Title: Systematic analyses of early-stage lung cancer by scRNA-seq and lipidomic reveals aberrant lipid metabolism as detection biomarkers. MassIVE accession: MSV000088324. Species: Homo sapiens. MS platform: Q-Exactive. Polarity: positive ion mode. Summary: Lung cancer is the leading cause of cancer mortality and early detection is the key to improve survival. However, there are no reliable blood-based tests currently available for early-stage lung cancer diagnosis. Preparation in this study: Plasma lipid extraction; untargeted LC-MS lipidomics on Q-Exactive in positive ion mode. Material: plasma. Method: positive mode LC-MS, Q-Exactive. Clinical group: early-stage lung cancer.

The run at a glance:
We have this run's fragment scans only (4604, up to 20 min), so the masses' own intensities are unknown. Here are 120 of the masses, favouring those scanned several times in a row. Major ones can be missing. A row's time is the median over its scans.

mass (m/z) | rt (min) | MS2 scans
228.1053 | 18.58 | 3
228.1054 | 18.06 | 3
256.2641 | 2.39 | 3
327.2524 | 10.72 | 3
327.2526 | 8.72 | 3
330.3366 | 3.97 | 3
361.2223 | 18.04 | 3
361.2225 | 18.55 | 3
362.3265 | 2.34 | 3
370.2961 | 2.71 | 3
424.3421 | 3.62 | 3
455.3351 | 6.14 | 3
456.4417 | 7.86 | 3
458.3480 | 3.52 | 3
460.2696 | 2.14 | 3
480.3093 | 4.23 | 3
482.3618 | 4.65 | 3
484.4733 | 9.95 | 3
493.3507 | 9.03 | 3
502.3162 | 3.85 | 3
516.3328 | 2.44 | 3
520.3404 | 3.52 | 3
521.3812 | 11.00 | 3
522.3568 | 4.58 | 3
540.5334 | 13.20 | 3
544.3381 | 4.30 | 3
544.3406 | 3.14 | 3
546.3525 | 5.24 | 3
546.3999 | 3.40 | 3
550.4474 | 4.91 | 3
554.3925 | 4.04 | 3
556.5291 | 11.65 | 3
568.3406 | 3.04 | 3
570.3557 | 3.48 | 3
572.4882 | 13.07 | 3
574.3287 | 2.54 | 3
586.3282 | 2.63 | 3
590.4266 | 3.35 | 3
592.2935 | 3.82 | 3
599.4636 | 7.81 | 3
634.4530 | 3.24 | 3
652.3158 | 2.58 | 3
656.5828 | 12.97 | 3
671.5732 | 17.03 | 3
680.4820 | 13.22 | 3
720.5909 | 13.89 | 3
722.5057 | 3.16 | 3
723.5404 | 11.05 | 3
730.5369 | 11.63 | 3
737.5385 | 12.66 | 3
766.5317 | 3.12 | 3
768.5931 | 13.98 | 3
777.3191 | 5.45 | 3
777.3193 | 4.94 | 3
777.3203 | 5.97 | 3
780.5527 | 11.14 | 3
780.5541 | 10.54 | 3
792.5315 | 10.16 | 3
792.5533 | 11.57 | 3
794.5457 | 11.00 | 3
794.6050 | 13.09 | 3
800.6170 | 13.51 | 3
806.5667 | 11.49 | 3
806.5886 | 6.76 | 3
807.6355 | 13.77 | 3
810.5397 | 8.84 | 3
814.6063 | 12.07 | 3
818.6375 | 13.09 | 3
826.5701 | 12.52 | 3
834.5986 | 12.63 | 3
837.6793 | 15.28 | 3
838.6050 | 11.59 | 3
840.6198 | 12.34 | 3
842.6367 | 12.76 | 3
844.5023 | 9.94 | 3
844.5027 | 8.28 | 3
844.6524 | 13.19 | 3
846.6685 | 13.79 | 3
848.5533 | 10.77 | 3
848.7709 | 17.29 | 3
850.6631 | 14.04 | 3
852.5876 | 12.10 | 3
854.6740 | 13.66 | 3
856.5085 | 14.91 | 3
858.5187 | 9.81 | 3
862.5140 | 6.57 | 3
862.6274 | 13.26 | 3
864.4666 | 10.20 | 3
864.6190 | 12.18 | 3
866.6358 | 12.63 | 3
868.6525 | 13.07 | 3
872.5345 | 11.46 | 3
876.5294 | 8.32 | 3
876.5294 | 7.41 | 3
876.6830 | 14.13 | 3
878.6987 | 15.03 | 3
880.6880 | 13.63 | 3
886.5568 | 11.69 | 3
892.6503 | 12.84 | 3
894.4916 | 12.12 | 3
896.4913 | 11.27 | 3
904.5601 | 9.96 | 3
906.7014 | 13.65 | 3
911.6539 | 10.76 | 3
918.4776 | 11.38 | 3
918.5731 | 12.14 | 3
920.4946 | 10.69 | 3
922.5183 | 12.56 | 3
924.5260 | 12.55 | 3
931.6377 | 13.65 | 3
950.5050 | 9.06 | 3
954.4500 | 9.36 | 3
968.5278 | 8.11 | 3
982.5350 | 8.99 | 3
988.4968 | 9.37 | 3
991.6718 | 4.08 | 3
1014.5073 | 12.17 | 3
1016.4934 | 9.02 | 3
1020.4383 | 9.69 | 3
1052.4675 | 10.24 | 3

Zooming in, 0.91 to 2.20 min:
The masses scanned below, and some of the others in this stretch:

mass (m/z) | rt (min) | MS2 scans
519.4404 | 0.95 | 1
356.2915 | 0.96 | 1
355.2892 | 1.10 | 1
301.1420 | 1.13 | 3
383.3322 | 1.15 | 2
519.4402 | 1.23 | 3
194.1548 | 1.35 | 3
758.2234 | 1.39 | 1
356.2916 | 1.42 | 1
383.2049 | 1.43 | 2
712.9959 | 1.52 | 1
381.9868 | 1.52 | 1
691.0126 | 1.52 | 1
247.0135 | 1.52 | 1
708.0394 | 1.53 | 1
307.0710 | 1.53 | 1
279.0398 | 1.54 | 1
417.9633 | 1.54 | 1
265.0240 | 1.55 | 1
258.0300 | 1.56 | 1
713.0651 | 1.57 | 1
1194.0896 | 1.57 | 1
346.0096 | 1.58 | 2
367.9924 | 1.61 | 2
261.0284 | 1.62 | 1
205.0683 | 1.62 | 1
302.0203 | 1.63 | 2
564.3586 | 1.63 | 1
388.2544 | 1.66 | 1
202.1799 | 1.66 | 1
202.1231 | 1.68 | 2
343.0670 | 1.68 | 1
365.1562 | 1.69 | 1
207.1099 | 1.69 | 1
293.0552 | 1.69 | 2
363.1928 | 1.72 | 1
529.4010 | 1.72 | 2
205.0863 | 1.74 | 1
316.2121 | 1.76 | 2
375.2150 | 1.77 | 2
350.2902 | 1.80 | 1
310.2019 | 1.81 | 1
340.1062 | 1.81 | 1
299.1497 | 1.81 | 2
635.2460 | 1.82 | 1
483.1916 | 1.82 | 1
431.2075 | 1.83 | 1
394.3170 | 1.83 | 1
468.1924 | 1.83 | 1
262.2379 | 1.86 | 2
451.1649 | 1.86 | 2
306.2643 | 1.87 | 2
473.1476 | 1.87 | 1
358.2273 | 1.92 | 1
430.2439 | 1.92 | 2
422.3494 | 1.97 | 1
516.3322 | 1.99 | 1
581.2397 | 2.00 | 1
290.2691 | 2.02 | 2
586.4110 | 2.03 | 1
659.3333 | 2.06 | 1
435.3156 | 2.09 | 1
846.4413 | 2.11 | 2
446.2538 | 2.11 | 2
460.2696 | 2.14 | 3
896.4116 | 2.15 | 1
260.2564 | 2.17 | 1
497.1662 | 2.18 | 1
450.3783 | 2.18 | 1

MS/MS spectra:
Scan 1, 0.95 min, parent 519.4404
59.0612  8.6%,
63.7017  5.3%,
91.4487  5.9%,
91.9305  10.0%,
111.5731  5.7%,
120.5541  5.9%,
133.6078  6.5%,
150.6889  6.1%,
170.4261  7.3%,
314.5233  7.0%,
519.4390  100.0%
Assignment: Best ion formula, uncertain: C31H60NaO4+. This ion alone may not settle the call.

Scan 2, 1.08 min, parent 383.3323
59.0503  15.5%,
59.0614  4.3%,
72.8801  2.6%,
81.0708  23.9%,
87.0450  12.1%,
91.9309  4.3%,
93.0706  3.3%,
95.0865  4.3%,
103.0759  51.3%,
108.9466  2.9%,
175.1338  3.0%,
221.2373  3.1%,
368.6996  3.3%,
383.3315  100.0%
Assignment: The ion is C27H43O+. A better scan would help confirm this.

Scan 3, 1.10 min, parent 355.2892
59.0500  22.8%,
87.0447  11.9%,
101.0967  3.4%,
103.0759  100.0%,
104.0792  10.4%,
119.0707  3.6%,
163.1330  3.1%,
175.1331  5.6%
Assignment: Ion C17H40NO6+, likely [M+NH4]+ of C17H36O6; structure open. The selected precursor is its M+1 isotope peak.

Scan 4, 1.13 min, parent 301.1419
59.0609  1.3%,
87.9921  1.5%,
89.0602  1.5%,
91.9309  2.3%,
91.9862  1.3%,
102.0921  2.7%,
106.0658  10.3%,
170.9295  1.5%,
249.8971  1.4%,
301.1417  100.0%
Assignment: Small ions: 106.0658 C7H8N+, 89.0602 C4H9O2+, 59.0609 C2H7N2+. No confident formula. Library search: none.

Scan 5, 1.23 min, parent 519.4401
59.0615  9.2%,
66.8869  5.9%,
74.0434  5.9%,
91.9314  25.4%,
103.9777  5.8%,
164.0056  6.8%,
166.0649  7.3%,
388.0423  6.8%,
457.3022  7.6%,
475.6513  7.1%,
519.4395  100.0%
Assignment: The ion is C31H60NaO4+. This ion alone may not settle the call.

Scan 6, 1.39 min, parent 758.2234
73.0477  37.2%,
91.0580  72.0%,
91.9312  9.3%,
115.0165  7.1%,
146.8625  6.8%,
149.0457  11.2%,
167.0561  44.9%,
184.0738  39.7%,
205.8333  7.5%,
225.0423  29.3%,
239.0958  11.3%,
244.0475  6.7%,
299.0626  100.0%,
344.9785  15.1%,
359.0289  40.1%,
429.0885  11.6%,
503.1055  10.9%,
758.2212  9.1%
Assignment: Likely siloxane background ion.

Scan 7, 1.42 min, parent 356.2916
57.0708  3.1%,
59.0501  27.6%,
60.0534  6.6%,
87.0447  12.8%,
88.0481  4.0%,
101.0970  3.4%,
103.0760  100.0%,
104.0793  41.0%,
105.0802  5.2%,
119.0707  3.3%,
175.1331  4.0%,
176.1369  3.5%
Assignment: Ion C17H40NO6+, likely [M+NH4]+ of C17H36O6; structure open. The selected precursor is its M+2 isotope peak.

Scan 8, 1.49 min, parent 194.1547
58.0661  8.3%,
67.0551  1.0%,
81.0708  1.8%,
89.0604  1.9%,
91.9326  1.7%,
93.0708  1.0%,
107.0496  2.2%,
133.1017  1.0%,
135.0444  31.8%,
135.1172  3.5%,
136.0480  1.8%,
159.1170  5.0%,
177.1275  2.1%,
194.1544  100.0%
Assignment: Ion C12H20NO+, likely [M+H]+ of C12H19NO; structure open.

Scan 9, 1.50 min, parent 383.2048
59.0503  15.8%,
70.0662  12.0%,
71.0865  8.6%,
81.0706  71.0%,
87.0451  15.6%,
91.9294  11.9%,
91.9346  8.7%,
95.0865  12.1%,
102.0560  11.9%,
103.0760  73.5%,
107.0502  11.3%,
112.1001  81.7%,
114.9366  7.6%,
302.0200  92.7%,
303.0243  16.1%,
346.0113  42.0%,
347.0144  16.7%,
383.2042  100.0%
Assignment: Small ions: 95.0865 C7H11+, 87.0451 C4H7O2+, 81.0706 C6H9+, 70.0662 C4H8N+, 59.0503 C3H7O+. No confident formula. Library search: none.

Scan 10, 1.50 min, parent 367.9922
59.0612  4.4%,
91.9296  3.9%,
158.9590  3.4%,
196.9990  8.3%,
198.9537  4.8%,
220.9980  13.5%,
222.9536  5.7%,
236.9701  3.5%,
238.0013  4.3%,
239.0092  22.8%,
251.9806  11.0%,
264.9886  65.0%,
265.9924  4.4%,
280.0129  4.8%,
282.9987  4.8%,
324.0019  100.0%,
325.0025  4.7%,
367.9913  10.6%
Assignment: Likely iron adduct ion: FeC9H14NO11+.

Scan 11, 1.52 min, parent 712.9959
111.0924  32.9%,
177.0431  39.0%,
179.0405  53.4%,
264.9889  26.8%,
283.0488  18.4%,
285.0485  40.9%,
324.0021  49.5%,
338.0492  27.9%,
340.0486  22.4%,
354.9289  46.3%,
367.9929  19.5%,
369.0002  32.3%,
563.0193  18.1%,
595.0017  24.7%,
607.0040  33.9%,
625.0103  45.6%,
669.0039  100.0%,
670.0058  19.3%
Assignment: Small ions: 111.0924 C6H11N2+. No confident formula. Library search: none.

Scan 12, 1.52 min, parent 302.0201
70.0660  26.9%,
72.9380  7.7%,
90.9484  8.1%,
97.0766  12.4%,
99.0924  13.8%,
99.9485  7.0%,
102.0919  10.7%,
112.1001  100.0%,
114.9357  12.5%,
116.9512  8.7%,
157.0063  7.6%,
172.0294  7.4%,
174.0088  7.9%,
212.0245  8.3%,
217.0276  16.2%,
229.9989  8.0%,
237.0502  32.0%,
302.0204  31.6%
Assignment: Small ions: 99.0924 C5H11N2+, 97.0766 C5H9N2+, 70.0660 C4H8N+. No confident formula. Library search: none.

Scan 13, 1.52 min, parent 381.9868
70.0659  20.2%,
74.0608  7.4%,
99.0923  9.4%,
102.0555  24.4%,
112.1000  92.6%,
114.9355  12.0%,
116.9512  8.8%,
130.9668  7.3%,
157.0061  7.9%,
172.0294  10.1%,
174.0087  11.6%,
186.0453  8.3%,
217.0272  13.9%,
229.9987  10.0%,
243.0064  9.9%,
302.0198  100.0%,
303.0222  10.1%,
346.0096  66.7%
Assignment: Likely iron adduct ion: FeC13H12NO9+.

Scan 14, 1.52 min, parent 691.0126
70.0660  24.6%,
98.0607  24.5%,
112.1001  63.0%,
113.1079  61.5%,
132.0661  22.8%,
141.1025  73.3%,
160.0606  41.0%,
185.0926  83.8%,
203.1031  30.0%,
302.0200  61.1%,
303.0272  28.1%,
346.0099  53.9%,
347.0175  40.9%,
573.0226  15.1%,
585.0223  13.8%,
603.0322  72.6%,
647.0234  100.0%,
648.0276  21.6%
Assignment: The ion at 346.0099 would be the monomer if this is a proton-bound dimer. Precursor loses CO2 to 647.0234. Small ions: 132.0661 C5H10NO3+, 113.1079 C6H13N2+, 70.0660 C4H8N+. No confident formula. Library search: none.

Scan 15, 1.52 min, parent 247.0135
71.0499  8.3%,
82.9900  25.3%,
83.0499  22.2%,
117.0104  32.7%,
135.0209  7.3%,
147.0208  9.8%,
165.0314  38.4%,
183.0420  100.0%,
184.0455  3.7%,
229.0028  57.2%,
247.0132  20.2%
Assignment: Precursor loses H2O to 229.0028. Ion C5H13O7P2+, likely [M+H]+ of C5H12O7P2; structure open.

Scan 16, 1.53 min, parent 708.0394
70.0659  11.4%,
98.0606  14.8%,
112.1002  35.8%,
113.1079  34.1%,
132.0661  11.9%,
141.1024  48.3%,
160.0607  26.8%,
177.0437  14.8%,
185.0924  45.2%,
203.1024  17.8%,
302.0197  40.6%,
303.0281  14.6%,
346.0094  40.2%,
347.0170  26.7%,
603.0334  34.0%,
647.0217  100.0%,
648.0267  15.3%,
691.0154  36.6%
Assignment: Precursor loses NH3 to 691.0154. Small ions: 132.0661 C5H10NO3+, 113.1079 C6H13N2+, 70.0659 C4H8N+. No confident formula. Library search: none.

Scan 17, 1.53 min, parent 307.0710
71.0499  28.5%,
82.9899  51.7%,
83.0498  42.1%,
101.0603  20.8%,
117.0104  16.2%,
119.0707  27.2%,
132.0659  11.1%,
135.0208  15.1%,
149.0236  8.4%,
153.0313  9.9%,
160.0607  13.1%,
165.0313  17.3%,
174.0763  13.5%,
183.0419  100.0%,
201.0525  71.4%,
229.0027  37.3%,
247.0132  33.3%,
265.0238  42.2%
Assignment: Precursor loses C3H6 to 265.0238. Small ions: 132.0659 C5H10NO3+, 119.0707 C5H11O3+. No confident formula. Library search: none.

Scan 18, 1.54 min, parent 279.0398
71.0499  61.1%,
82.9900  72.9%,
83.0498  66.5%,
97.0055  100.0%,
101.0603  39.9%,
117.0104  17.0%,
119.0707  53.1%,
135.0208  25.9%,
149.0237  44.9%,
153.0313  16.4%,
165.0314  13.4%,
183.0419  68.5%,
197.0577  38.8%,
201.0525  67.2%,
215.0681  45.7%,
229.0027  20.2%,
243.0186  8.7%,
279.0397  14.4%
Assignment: Best ion formula, uncertain: C8H17KO6P+. This ion alone may not settle the call.

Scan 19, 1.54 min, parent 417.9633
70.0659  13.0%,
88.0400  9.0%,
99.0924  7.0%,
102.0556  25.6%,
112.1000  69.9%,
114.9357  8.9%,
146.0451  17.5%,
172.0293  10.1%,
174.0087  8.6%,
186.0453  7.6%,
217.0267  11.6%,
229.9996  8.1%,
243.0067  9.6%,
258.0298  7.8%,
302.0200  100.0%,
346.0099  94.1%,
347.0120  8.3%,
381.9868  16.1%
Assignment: Precursor loses HCl to 381.9868. Small ions: 102.0556 C4H8NO2+, 99.0924 C5H11N2+, 88.0400 C3H6NO2+, 70.0659 C4H8N+. No confident formula. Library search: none.

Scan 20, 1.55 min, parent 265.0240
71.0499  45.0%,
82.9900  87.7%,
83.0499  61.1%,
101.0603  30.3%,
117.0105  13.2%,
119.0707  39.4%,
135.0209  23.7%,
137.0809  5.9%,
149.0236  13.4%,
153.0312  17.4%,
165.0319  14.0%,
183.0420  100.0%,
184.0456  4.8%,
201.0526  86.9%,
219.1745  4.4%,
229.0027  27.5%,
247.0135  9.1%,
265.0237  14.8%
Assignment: Precursor loses 2 H2O to 229.0027. [M+H]+ of C5H14O8P2, probably OCC(CO)(COP(O)O)COP(O)O.
Ranked candidates for C5H14O8P2 [M+H]+: OCC(CO)(COP(O)O)COP(O)O, p=0.75; other, p=0.25

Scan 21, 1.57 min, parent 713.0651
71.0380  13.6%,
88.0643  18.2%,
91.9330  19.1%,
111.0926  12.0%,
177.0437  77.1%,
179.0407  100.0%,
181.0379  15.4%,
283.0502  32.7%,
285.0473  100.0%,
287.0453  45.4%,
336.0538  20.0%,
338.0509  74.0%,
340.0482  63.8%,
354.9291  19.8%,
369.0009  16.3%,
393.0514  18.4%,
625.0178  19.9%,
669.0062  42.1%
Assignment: Small ions: 111.0926 C6H11N2+. No confident formula. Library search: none.

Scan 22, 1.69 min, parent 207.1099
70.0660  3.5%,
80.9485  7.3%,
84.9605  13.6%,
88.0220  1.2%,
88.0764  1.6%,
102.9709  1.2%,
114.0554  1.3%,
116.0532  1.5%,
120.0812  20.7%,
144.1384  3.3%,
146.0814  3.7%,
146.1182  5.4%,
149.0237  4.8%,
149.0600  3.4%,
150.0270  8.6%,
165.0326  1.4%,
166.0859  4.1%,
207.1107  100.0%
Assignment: Small ions: 146.0814 C6H12NO3+, 114.0554 C5H8NO2+, 88.0764 C4H10NO+, 70.0660 C4H8N+. No confident formula. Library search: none.

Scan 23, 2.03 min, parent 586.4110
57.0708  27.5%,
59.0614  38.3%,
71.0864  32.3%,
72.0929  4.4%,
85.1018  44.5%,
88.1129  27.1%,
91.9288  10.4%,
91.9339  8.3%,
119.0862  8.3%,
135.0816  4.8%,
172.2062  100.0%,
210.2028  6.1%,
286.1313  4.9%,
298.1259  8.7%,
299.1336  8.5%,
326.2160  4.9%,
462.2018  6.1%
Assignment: Small ions: 172.2062 C11H26N+, 85.1018 C6H13+, 71.0864 C5H11+, 59.0614 C2H7N2+, 57.0708 C4H9+. No confident formula. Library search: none.

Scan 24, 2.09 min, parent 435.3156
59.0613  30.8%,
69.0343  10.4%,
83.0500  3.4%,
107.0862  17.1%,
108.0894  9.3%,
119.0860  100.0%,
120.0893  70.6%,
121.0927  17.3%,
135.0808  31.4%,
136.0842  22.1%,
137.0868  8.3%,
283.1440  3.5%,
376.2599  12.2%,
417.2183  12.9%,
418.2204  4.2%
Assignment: Small ions: 119.0860 C9H11+, 107.0862 C8H11+, 59.0613 C2H7N2+. No confident formula. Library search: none.

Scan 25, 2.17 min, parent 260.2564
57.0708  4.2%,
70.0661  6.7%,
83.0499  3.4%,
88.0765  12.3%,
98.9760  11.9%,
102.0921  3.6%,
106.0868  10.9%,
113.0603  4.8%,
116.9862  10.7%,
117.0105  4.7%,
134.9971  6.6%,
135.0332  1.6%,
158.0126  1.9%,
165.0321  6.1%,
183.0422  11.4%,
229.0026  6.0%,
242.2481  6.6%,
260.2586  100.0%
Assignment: Precursor loses H2O to 242.2481. Best ion formula, uncertain: C15H34NO2+. The call may need more than this one scan.

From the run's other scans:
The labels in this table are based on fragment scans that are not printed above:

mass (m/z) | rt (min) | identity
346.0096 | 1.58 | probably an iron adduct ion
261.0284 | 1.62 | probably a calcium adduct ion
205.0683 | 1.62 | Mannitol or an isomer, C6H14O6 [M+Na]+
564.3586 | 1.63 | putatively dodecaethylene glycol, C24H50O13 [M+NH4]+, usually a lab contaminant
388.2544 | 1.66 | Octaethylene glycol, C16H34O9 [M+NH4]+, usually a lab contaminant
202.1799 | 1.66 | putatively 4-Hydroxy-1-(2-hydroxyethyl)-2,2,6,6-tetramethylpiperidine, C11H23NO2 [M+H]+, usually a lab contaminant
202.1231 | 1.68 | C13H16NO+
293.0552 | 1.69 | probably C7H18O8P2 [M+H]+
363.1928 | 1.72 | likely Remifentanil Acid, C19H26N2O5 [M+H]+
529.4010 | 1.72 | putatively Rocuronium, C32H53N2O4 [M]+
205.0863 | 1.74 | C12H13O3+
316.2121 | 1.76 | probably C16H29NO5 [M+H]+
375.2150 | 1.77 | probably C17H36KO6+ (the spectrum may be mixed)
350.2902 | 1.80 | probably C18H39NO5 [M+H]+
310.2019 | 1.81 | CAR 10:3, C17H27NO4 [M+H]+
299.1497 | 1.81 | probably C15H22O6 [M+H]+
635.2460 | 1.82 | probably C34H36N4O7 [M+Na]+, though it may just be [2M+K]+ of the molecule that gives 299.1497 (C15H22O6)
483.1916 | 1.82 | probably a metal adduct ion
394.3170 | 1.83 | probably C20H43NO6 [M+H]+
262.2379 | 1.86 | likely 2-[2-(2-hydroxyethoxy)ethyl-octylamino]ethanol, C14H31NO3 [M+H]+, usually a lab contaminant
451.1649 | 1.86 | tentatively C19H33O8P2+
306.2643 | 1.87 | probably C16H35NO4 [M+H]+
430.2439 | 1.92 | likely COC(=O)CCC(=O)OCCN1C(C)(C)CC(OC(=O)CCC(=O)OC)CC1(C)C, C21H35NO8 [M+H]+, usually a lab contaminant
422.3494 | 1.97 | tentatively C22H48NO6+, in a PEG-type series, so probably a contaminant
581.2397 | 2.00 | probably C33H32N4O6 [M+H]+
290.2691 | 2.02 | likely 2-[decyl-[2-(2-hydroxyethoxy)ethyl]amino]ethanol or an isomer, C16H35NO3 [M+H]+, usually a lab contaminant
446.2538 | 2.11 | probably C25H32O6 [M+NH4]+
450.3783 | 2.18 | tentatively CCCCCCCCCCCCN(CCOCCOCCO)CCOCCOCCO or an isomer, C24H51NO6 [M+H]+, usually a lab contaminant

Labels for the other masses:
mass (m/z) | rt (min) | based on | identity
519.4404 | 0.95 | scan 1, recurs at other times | tentatively C31H60NaO4+ (perhaps background, or a peak's tail)
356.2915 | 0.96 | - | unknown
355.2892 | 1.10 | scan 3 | perhaps an isotope peak of C17H40NO6+
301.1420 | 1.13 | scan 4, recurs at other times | unknown (perhaps background, or a peak's tail)
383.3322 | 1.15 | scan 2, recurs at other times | probably C27H43O+ (perhaps background, or a peak's tail)
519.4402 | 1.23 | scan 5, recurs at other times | probably C31H60NaO4+ (perhaps background, or a peak's tail)
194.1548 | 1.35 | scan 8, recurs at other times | probably C12H19NO [M+H]+ (perhaps background, or a peak's tail)
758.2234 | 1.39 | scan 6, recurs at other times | probably a siloxane background ion (perhaps background, or a peak's tail)
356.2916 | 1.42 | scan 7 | perhaps an isotope peak of C17H40NO6+
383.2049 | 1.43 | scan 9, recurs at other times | unknown (perhaps background, or a peak's tail)
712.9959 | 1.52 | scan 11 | unknown
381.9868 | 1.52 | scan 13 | probably an iron adduct ion
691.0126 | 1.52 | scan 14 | unknown
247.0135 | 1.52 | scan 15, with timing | probably [M+H-H2O]+ of the molecule that gives 265.0240 (likely OCC(CO)(COP(O)O)COP(O)O)
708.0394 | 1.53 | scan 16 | unknown
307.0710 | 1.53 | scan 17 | unknown
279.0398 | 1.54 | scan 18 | tentatively C8H17KO6P+
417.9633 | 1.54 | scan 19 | unknown
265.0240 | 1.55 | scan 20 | likely OCC(CO)(COP(O)O)COP(O)O, C5H14O8P2 [M+H]+
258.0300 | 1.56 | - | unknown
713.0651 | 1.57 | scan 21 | unknown
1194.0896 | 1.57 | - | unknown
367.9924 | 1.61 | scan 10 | probably an iron adduct ion
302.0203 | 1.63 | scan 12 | unknown
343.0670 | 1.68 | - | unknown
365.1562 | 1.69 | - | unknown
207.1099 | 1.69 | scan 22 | unknown
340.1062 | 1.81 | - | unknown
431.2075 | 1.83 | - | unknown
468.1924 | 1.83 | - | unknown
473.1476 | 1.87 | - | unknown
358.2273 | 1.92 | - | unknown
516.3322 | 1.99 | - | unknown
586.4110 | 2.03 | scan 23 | unknown
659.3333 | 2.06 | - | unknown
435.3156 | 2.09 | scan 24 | unknown
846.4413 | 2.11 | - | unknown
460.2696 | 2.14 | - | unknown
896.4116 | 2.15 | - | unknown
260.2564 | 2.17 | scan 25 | tentatively C15H34NO2+
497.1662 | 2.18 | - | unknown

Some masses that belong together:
- At 1.55 min, 2 masses probably come from one molecule, likely OCC(CO)(COP(O)O)COP(O)O (C5H14O8P2): 265.0240 [M+H]+ and 247.0135 [M+H-H2O]+.